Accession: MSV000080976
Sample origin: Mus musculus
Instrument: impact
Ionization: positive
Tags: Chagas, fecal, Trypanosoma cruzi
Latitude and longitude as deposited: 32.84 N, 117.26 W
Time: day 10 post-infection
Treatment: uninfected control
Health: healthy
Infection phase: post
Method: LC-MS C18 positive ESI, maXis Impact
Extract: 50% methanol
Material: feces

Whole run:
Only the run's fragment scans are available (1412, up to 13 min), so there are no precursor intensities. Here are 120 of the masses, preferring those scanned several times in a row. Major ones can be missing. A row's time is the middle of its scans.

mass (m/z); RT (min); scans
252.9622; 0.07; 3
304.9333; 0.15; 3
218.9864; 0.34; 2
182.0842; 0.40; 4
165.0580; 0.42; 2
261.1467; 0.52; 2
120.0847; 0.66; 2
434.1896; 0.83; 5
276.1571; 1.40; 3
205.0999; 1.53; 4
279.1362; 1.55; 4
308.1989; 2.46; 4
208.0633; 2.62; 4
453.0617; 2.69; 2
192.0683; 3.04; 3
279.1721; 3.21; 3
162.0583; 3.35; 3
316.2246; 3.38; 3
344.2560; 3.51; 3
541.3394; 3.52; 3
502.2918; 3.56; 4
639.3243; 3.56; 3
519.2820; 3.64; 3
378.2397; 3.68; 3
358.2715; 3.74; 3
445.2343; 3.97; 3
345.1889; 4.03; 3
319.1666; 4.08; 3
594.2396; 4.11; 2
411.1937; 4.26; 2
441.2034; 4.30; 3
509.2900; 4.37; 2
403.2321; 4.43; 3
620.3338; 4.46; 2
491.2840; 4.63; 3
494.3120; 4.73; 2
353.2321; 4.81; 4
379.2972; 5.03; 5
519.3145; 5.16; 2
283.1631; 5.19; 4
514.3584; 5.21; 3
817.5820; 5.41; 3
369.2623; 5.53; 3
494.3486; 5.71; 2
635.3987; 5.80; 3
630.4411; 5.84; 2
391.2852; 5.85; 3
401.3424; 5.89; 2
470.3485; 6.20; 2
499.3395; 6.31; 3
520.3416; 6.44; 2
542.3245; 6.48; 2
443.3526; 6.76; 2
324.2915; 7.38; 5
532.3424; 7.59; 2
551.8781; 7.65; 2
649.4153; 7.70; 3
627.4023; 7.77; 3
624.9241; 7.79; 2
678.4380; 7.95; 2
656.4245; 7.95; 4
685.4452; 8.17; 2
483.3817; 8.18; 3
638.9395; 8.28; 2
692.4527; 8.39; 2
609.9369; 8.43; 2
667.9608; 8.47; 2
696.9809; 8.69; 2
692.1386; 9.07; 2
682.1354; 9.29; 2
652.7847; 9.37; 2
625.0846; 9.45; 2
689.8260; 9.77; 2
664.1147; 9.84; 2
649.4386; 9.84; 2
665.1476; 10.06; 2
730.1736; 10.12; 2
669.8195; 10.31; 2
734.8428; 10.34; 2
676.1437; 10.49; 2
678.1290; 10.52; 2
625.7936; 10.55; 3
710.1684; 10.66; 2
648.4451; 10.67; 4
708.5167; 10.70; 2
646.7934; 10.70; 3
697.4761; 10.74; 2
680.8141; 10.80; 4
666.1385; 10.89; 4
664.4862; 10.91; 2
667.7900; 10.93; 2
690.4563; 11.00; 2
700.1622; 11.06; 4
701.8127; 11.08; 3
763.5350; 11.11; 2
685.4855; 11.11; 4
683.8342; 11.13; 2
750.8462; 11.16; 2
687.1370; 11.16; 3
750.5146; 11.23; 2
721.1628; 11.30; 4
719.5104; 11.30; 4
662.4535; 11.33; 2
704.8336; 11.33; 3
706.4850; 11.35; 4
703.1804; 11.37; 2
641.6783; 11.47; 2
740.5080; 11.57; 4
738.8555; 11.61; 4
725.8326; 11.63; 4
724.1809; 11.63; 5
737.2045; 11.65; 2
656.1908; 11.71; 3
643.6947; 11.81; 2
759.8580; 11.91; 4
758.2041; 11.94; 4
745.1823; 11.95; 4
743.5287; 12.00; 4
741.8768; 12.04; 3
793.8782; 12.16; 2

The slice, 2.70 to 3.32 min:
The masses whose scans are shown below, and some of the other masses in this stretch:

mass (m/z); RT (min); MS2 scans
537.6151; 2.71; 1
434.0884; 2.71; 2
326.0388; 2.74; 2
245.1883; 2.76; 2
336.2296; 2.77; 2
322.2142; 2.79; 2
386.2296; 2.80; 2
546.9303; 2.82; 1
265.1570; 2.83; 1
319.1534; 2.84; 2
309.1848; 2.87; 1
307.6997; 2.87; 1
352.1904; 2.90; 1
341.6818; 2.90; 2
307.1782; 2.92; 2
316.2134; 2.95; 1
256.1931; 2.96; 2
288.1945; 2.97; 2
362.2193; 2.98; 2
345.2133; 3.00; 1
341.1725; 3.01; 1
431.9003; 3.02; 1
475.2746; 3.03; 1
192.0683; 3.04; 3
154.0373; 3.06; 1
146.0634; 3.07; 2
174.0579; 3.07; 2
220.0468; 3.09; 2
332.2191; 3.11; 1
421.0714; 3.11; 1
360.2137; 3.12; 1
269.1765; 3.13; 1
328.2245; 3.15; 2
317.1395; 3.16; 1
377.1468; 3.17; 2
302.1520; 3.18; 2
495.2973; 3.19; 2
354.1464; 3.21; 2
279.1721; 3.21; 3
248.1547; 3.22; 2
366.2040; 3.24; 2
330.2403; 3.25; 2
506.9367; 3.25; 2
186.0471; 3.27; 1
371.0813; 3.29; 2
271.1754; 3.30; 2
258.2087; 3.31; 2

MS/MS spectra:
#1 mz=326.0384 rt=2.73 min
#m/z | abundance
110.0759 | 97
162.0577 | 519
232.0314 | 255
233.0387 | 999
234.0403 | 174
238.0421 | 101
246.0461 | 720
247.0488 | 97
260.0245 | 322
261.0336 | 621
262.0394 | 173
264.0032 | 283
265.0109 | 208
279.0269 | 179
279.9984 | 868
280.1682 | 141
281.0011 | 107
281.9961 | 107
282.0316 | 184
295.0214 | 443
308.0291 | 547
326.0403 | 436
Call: Likely Urothion, CSc1c(C(O)CO)sc2nc3nc(N)[nH]c(=O)c3nc12 (C11H11N5O3S2, [M+H]+).
Assigned peaks: 326.0403 precursor | 308.0291 C11H10N5O2S2+ | 295.0214 C10H9N5O2S2+• | 279.9984 C9H6N5O2S2+ | 279.0269 C10H9N5OS2+• | 264.0032 C9H6N5OS2+ (piece *c1sc2nc3nc(N)[nH]c(=O)c3nc2c1SC) | 261.0336 C10H7N5O2S+• | 260.0245 C10H6N5O2S+ | 246.0461 C10H8N5OS+ | 238.0421 C8H8N5O2S+ | 232.0314 C9H6N5OS+
Chance of each structure for C11H11N5O3S2 [M+H]+: Urothion, CSc1c(C(O)CO)sc2nc3nc(N)[nH]c(=O)c3nc12 (0.79) | none of these (0.21)

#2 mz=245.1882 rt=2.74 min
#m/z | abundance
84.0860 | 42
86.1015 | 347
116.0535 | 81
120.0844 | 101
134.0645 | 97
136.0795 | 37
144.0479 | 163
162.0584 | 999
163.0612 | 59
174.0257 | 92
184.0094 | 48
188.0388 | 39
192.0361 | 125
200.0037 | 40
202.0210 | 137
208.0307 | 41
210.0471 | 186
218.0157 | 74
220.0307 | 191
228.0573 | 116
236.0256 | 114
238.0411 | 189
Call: Tentative composition C12H25N2O3+. A better scan would help confirm this. Some main peaks are unassigned, so the spectrum may be mixed.

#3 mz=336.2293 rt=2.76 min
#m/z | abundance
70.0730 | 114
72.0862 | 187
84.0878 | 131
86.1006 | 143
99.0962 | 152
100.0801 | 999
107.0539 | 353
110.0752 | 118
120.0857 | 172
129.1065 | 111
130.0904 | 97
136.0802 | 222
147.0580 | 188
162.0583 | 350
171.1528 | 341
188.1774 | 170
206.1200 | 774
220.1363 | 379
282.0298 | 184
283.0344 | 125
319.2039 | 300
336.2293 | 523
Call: The ion is C18H30N3O3+. A better scan would help confirm this. Some main peaks are unassigned, so the spectrum may be mixed.

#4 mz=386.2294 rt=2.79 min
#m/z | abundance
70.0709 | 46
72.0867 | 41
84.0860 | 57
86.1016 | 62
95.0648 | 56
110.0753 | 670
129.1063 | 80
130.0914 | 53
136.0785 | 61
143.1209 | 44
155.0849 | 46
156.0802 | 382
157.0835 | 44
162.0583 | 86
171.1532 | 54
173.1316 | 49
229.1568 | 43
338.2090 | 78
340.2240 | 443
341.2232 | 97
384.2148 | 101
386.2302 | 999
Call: Tentative composition C18H32N3O6+. A better scan would help confirm this.

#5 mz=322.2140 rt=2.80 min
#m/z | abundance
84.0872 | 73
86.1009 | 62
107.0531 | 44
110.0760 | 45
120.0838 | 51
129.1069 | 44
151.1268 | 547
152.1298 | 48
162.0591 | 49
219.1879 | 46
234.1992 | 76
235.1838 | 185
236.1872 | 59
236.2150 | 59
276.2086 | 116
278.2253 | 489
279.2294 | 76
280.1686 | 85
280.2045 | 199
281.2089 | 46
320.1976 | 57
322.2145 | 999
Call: Mass differences fit C2H2O to 280.2045, C3H6 to 280.1686, CO2 to 278.2253, CH2O2 to 276.2086. Ranked ion formulas (unconfirmed): C15H33NO4P+ 0.09.

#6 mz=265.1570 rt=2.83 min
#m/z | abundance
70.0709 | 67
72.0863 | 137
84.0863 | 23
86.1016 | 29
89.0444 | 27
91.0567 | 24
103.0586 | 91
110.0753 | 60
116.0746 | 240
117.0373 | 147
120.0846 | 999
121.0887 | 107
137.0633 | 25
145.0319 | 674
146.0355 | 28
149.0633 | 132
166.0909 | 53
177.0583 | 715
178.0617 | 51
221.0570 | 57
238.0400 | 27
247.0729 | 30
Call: Likely formula C14H20N2O3 ([M+H]+, ion C14H21N2O3+). Some main peaks are unassigned, so the spectrum may be mixed.

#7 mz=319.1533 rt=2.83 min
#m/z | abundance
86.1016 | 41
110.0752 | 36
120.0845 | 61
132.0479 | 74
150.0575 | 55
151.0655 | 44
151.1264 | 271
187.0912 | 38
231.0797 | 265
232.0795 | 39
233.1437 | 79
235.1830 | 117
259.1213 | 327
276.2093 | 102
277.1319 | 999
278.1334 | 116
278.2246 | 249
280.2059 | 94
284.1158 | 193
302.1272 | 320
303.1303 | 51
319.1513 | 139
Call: Tentative composition C14H19N6O3+. A better scan would help confirm this.
Assigned peaks: 319.1513 precursor | 302.1272 C14H16N5O3+ | 284.1158 C14H14N5O2+ | 277.1319 C13H17N4O3+ | 259.1213 C13H15N4O2+ | 231.0797 C12H11N2O3+

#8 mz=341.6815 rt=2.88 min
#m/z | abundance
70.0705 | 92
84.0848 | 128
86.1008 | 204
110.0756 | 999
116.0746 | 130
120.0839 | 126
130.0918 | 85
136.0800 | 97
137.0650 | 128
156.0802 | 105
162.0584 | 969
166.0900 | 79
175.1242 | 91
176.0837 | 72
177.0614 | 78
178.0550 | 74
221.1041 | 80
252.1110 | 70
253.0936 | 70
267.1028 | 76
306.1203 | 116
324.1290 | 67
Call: No confident match or formula.

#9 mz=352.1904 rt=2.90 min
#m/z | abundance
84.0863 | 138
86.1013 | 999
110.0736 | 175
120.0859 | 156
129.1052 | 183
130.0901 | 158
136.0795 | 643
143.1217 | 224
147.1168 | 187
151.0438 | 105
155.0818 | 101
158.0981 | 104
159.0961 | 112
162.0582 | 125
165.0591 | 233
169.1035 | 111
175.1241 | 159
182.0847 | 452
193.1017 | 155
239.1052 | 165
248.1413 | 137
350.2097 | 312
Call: The ion is C17H26N3O5+. A better scan would help confirm this. Some main peaks are unassigned, so the spectrum may be mixed.

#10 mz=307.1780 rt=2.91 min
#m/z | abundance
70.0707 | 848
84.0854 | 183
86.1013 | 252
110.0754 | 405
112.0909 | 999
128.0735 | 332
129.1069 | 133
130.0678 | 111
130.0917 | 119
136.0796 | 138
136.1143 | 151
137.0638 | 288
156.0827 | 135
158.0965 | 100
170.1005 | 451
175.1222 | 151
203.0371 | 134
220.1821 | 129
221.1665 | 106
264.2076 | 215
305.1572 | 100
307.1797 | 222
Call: Not annotated.

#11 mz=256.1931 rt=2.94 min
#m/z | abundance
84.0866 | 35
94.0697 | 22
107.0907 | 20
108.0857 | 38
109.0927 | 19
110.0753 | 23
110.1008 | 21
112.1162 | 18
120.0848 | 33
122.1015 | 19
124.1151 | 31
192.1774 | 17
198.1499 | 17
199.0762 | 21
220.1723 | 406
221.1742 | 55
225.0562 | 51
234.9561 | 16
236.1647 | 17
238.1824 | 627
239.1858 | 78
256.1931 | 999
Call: Likely formula C14H25NO3 ([M+H]+, ion C14H26NO3+). A better scan would help confirm this.
Assigned peaks: 256.1931 precursor | 238.1824 C14H24NO2+ | 220.1723 C14H22NO+

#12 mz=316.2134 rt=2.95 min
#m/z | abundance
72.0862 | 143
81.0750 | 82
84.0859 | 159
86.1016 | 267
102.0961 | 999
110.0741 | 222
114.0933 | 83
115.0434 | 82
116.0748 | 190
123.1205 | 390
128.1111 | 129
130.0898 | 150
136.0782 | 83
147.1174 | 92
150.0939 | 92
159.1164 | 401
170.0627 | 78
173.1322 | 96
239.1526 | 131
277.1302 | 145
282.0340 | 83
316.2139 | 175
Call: The ion is C16H30NO5+. A better scan would help confirm this. Some main peaks are unassigned, so the spectrum may be mixed.

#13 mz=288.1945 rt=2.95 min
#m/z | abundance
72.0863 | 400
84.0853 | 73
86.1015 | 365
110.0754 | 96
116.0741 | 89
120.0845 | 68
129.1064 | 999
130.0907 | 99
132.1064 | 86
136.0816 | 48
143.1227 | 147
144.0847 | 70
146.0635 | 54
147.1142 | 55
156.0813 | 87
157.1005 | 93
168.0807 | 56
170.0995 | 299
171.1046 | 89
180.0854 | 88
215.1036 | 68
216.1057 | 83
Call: Likely formula C13H25N3O4 ([M+H]+, ion C13H26N3O4+). Some main peaks are unassigned, so the spectrum may be mixed.

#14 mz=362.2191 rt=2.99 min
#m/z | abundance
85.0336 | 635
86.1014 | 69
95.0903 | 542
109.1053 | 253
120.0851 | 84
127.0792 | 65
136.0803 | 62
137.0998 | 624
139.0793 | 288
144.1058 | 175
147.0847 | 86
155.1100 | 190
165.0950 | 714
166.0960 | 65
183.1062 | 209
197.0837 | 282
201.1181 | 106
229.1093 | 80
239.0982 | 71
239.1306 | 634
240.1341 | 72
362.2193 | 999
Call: Tentative composition C17H32NO7+. Some main peaks are unassigned, so the spectrum may be mixed.

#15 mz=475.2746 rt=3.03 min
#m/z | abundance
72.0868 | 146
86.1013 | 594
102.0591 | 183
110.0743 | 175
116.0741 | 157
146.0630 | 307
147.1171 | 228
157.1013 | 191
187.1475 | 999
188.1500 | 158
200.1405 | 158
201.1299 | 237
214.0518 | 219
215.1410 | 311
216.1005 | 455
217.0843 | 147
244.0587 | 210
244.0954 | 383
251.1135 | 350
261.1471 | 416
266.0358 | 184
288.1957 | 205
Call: Likely formula C21H38N4O8 ([M+H]+, ion C21H39N4O8+). A better scan would help confirm this.
Assigned peaks: 261.1471 C11H21N2O5+ | 251.1135 C10H19O7+ | 244.0954 C9H14N3O5+ | 244.0587 C8H10N3O6+ | 217.0843 C8H13N2O5+ | 216.1005 C8H14N3O4+ | 215.1410 C10H19N2O3+ | 214.0518 C12H8NO3+ | 201.1299 C14H17O+ | 200.1405 C9H18N3O2+ | 157.1013 C12H13+ | 147.1171 C11H15+

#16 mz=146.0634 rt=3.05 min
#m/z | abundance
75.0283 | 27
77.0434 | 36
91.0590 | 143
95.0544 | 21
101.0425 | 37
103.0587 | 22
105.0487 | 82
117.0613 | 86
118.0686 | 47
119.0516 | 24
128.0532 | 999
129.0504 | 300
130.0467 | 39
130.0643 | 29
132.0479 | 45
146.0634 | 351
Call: Likely formula C6H11NOS ([M+H]+, ion C6H12NOS+). A better scan would help confirm this.
Assigned peaks: 146.0634 precursor | 132.0479 C5H10NOS+ | 128.0532 C6H10NS+ | 118.0686 C5H12NS+ | 91.0590 C4H11S+

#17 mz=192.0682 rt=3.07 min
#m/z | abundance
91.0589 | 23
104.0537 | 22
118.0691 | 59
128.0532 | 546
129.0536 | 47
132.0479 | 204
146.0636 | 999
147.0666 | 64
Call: Tentatively N-acetyl-dl-methionine, CSCCC(NC(C)=O)C(=O)O (C7H13NO3S, [M+H]+). Class: Carboxylic acids and derivatives.
Assigned peaks: 146.0636 C6H12NOS+ | 132.0479 C5H10NOS+ | 128.0532 C6H10NS+ | 118.0691 C5H12NS+
Chance of each structure for C7H13NO3S [M+H]+: N-acetyl-dl-methionine, CSCCC(NC(C)=O)C(=O)O (0.52) | CC(=O)CNC(CCS)C(=O)O (0.05) | none of these (0.43)

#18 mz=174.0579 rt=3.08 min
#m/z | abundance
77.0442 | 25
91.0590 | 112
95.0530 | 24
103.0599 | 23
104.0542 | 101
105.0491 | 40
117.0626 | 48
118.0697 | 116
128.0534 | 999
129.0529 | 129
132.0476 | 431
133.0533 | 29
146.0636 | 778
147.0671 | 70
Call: Elutes with scan 17, and the two masses fit one molecule, C7H13NO3S, as [M+H]+ there and [M+H-H2O]+ here. The ion is then C7H12NO2S+.
Assigned peaks: 146.0636 C6H12NOS+ | 132.0476 C5H10NOS+ | 128.0534 C6H10NS+ | 118.0697 C5H12NS+ | 104.0542 C4H10NS+ | 91.0590 C4H11S+
Chance of each structure for C7H13NO3S [M+H-H2O]+: N-acetyl-dl-methionine, CSCCC(NC(C)=O)C(=O)O (0.21) | none of these (0.79)

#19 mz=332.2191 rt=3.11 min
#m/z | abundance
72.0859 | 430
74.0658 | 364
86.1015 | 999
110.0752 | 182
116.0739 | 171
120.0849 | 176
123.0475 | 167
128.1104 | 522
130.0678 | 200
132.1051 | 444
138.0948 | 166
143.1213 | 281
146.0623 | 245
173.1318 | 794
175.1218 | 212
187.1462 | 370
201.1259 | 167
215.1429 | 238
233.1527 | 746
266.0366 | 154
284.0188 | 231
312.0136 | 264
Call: Tentative composition C15H30N3O5+. Some main peaks are unassigned, so the spectrum may be mixed.

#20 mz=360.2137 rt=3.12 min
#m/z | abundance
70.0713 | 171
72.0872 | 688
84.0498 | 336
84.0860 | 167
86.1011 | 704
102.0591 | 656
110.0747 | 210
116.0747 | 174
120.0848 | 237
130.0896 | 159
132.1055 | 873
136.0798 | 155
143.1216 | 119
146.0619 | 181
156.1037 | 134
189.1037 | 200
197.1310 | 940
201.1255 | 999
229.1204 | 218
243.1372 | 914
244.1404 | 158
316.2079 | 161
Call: Likely formula C16H29N3O6 ([M+H]+, ion C16H30N3O6+). Some main peaks are unassigned, so the spectrum may be mixed.

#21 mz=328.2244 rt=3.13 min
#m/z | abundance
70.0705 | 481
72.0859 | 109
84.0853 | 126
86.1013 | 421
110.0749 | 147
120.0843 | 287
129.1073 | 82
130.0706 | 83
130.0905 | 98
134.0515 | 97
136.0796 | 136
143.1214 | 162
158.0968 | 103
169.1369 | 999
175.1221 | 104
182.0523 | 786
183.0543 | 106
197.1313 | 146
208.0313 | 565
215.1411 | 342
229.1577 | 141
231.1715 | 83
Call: Tentative composition C16H30N3O4+. Some main peaks are unassigned, so the spectrum may be mixed.

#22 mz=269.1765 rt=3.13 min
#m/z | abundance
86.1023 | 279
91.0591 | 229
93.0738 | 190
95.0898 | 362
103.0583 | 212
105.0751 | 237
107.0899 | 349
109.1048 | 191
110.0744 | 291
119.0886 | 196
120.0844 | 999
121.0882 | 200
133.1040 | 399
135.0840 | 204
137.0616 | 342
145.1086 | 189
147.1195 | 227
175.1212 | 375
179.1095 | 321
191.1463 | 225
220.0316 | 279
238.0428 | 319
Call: Tentative composition C15H25O4+. A better scan would help confirm this. Some main peaks are unassigned, so the spectrum may be mixed.

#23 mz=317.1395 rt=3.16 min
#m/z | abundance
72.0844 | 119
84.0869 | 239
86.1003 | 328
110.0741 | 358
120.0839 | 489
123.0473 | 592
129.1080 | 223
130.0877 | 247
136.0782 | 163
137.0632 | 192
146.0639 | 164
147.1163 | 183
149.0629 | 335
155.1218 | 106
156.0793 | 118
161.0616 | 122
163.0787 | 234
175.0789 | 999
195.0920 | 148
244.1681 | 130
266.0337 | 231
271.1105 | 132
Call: The ion is C18H21O5+. A better scan would help confirm this. Some main peaks are unassigned, so the spectrum may be mixed.

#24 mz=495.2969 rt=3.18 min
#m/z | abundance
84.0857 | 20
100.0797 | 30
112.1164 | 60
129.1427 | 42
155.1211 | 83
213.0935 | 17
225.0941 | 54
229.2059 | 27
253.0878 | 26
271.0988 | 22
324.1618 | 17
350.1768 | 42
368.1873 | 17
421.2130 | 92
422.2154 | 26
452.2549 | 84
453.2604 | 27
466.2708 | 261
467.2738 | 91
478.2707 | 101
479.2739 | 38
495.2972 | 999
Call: Likely formula C28H38N4O4 ([M+H]+, ion C28H39N4O4+).
Assigned peaks: 495.2972 precursor | 478.2707 C28H36N3O4+ | 466.2708 C27H36N3O4+ | 452.2549 C26H34N3O4+ | 421.2130 C25H29N2O4+ | 368.1873 C22H26NO4+ | 350.1768 C22H24NO3+ | 324.1618 C20H22NO3+ | 253.0878 C16H13O3+ | 225.0941 C15H13O2+ | 213.0935 C14H13O2+
Chance of each structure for C28H38N4O4 [M+H]+: O=C1CC2NCCCNCCCCN(CCCN1)C(=O)CCc1ccc(O)c(c1)Oc1ccc2cc1 (in silico) (0.17) | none of these (0.83)

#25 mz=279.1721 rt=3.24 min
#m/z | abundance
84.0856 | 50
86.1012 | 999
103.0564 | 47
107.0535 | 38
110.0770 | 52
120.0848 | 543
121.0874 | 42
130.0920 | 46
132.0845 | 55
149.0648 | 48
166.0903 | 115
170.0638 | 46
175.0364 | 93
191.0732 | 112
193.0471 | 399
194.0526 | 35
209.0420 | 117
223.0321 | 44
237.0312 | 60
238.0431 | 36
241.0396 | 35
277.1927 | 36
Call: Tentative composition C15H23N2O3+. A better scan would help confirm this. Some main peaks are unassigned, so the spectrum may be mixed.

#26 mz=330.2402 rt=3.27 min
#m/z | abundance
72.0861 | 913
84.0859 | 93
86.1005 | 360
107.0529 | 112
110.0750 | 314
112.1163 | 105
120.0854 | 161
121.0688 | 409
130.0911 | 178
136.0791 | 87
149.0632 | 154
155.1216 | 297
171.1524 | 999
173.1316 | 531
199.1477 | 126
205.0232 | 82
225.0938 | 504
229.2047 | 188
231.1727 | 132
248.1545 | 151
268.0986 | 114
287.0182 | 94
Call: Tentative composition C16H32N3O4+. Some main peaks are unassigned, so the spectrum may be mixed.

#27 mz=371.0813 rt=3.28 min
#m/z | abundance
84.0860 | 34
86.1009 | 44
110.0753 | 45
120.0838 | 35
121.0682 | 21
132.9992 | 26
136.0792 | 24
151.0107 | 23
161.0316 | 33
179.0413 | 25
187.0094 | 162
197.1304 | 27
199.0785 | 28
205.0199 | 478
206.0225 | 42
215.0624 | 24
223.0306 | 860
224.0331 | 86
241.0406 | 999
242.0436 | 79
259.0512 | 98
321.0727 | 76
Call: Reads as metal adduct ion. A better scan would help confirm this.

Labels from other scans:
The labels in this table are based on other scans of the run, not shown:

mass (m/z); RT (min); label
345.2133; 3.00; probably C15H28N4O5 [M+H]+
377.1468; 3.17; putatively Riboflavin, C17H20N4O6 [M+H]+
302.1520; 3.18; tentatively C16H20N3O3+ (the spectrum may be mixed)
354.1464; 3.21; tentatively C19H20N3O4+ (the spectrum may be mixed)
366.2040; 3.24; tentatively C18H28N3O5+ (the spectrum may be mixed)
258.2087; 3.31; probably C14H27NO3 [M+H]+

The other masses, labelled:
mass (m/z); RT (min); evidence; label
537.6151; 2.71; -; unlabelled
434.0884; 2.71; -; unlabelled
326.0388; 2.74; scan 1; likely Urothion, C11H11N5O3S2 [M+H]+
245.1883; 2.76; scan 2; tentatively C12H25N2O3+ (the spectrum may be mixed)
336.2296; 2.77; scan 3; probably C18H30N3O3+ (the spectrum may be mixed)
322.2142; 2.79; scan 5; unlabelled
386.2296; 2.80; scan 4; tentatively C18H32N3O6+
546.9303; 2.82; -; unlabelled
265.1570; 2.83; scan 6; probably C14H20N2O3 [M+H]+ (the spectrum may be mixed)
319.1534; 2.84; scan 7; tentatively C14H19N6O3+
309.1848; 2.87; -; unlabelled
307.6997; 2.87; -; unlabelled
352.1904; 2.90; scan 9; probably C17H26N3O5+ (the spectrum may be mixed)
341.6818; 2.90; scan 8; unlabelled
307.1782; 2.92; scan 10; unlabelled
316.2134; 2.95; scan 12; probably C16H30NO5+ (the spectrum may be mixed)
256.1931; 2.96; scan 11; probably C14H25NO3 [M+H]+
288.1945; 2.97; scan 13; probably C13H25N3O4 [M+H]+ (the spectrum may be mixed)
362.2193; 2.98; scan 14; tentatively C17H32NO7+ (the spectrum may be mixed)
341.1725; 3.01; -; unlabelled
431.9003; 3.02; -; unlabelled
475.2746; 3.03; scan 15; probably C21H38N4O8 [M+H]+
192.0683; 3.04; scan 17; tentatively N-acetyl-dl-methionine, C7H13NO3S [M+H]+
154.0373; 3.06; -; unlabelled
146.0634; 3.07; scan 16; probably C6H11NOS [M+H]+
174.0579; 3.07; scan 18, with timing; probably [M+H-H2O]+ of the molecule that gives 192.0683 (tentatively N-acetyl-dl-methionine)
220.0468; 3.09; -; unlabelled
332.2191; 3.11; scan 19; tentatively C15H30N3O5+ (the spectrum may be mixed)
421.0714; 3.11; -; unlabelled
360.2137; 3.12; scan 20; probably C16H29N3O6 [M+H]+ (the spectrum may be mixed)
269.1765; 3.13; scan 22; tentatively C15H25O4+ (the spectrum may be mixed)
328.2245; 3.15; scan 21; tentatively C16H30N3O4+ (the spectrum may be mixed)
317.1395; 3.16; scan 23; probably C18H21O5+ (the spectrum may be mixed)
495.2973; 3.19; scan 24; probably C28H38N4O4 [M+H]+
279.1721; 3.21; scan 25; tentatively C15H23N2O3+ (the spectrum may be mixed)
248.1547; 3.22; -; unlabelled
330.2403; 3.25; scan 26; tentatively C16H32N3O4+ (the spectrum may be mixed)
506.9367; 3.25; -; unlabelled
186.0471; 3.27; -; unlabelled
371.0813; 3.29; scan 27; probably a metal adduct ion
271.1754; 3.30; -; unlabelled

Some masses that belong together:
- At 3.04 min, 2 masses probably come from one molecule, tentatively N-acetyl-dl-methionine (C7H13NO3S): 192.0683 [M+H]+ and 174.0579 [M+H-H2O]+.